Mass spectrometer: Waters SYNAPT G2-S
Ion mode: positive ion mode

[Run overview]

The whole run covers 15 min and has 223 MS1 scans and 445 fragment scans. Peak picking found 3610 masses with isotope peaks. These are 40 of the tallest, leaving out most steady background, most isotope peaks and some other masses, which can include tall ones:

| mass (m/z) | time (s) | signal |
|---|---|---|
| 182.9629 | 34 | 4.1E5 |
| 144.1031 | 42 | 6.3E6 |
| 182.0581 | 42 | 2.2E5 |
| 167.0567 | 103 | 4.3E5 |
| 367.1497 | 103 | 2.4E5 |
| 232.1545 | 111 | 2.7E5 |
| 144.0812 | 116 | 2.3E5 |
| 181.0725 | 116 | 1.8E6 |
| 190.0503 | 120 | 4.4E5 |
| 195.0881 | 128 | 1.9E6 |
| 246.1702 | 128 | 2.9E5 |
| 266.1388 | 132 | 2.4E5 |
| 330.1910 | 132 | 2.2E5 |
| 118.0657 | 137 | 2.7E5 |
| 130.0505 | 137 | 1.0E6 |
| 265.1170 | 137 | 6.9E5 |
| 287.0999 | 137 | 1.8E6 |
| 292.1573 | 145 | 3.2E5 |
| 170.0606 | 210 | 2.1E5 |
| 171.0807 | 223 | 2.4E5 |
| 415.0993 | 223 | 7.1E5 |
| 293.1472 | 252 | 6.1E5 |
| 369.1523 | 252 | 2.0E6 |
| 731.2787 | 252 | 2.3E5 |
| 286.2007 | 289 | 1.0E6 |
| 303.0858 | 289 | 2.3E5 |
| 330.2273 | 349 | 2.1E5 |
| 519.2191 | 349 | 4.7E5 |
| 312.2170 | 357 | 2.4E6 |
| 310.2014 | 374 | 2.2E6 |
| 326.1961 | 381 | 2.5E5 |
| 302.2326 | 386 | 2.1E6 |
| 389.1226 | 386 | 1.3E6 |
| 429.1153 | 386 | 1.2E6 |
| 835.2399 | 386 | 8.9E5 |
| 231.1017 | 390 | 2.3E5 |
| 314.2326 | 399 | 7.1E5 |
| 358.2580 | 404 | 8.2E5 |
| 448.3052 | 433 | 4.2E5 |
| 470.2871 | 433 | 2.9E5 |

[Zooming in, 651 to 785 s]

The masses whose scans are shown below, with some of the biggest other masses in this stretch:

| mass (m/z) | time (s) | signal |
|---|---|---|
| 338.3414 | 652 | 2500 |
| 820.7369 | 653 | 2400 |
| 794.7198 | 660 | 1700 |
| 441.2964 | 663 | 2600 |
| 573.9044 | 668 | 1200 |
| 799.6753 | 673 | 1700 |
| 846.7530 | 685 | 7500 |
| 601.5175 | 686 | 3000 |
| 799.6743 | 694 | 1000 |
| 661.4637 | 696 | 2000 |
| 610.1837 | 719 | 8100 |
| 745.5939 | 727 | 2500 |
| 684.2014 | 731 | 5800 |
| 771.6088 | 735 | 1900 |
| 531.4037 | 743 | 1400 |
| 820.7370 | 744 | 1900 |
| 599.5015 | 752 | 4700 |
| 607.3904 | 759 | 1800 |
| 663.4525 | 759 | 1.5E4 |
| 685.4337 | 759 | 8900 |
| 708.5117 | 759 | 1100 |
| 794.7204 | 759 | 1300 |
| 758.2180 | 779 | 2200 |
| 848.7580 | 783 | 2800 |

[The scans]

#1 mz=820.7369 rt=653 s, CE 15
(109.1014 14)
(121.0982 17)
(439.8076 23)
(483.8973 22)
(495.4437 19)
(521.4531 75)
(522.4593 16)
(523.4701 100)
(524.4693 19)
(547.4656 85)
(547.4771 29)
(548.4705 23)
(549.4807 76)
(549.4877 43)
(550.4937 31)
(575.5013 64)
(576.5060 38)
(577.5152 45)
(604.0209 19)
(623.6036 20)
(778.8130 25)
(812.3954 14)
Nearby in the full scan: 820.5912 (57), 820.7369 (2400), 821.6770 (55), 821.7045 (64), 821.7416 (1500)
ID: Composition C51H98NO6+; not identified further.
Peak formulas, by exact mass:
  109.1014 = C8H13+
  495.4437 = C31H59O4+
  521.4531 = C33H61O4+
  523.4701 = C33H63O4+
  524.4693 = C32H62NO4+
  547.4771 = C35H63O4+
  549.4877 = C35H65O4+
  575.5013 = C37H67O4+
  577.5152 = C37H69O4+

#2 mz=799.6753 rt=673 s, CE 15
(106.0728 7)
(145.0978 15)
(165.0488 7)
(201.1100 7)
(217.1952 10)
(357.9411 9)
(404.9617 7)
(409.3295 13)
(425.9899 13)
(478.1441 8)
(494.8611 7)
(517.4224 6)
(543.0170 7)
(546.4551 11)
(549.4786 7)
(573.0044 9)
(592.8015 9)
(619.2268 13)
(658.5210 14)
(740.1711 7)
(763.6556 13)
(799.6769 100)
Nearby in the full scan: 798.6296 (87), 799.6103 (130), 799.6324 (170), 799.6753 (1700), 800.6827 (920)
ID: Ion formula probably C49H92NaO6+. Another ion of the same compound would help confirm this.

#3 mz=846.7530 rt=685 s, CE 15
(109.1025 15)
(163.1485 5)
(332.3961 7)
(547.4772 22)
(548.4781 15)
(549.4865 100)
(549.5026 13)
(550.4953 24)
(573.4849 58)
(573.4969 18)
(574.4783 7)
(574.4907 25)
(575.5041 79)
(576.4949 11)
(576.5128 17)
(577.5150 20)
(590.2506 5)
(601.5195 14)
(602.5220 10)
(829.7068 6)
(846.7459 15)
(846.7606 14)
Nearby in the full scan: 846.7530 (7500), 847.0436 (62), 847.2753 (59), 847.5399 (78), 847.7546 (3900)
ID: [M+NH4]+ of TG 50:3, C53H96O6 (rule-based lipid annotation).
Peak formulas, by exact mass:
  109.1025 = C8H13+
  163.1485 = C12H19+
  547.4772 = C35H63O4+
  549.4865 = C35H65O4+
  573.4849 = C37H65O4+
  575.5041 = C37H67O4+
  576.4949 = C36H66NO4+
  577.5150 = C37H69O4+
  601.5195 = C39H69O4+
  846.7459 = precursor
  846.7606 = precursor

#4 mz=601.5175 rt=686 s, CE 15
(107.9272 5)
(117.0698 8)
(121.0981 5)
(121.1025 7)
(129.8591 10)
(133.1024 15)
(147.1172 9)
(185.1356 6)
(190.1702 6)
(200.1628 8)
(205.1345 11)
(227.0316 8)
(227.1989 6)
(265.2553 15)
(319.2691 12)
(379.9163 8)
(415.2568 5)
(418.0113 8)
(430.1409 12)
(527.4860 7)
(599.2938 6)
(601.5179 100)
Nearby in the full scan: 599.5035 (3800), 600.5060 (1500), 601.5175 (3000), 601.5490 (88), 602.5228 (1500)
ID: Ion formula probably C39H69O4+. This spectrum alone may not be enough to confirm it.

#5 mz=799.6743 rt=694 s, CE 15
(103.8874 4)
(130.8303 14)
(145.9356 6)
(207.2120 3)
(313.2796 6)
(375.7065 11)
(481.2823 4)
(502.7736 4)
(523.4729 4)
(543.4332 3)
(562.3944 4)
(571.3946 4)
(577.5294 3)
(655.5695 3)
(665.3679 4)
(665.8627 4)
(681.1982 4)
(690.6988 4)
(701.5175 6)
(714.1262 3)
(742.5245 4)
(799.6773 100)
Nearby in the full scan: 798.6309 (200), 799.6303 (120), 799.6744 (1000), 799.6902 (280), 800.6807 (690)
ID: Ion formula probably C49H92NaO6+. Another ion of the same compound would help confirm this. The spectrum may be mixed.

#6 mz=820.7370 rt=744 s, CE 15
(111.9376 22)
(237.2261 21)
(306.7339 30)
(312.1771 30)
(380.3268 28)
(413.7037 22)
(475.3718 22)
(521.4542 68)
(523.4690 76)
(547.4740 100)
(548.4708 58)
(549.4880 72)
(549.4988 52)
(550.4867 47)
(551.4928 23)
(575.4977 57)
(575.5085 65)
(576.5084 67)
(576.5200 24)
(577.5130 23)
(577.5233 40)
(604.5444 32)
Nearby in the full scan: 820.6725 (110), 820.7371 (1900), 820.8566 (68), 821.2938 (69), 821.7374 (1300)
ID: Composition C51H98NO6+; not identified further. Likely class: Glycerolipids.
Peak formulas, by exact mass:
  521.4542 = C33H61O4+
  523.4690 = C33H63O4+
  547.4740 = C35H63O4+
  548.4708 = C34H62NO4+
  549.4880 = C35H65O4+
  550.4867 = C34H64NO4+
  575.5085 = C37H67O4+
  576.5200 = C33H70NO6+
  577.5233 = C37H69O4+

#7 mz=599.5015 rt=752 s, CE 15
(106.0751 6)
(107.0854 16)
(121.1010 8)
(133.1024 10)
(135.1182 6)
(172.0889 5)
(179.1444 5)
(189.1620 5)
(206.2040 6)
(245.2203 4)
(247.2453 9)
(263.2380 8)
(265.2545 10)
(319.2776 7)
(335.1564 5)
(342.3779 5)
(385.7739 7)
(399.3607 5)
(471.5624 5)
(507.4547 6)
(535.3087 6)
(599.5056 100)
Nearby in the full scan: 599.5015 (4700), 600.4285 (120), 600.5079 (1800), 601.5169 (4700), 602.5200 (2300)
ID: Ion formula probably C39H67O4+.

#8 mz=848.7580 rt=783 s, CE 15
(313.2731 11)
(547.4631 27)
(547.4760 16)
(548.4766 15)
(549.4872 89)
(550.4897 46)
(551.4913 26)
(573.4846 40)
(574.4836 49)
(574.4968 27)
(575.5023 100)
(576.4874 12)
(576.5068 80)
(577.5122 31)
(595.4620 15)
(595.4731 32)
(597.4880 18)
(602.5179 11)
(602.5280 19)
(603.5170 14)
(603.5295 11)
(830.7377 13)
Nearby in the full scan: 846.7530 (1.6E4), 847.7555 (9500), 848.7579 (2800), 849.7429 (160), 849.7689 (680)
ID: Ion formula probably C53H100NO6+. What was isolated is the M+2 isotope of that ion.

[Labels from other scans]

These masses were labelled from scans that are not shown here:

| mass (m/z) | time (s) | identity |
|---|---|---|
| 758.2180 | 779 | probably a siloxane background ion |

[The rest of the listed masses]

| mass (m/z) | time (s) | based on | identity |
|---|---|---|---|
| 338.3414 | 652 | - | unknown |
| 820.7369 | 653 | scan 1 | C51H98NO6+ |
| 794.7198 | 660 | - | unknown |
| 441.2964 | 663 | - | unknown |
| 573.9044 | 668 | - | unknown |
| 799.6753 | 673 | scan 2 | tentatively C49H92NaO6+ |
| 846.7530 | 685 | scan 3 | TG 50:3, C53H96O6 [M+NH4]+ |
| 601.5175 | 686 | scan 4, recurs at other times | tentatively C39H69O4+ (perhaps background, or a peak's tail) |
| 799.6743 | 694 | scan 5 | tentatively C49H92NaO6+ (the spectrum may be mixed) |
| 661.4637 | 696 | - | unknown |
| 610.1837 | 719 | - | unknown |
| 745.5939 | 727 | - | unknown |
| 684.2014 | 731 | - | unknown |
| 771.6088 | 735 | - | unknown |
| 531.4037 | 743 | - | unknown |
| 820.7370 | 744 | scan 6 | C51H98NO6+ |
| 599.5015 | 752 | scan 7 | tentatively C39H67O4+ |
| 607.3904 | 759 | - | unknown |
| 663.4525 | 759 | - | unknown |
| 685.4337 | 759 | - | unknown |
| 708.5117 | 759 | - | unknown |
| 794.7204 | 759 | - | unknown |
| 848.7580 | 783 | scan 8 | perhaps an isotope peak of C53H100NO6+ |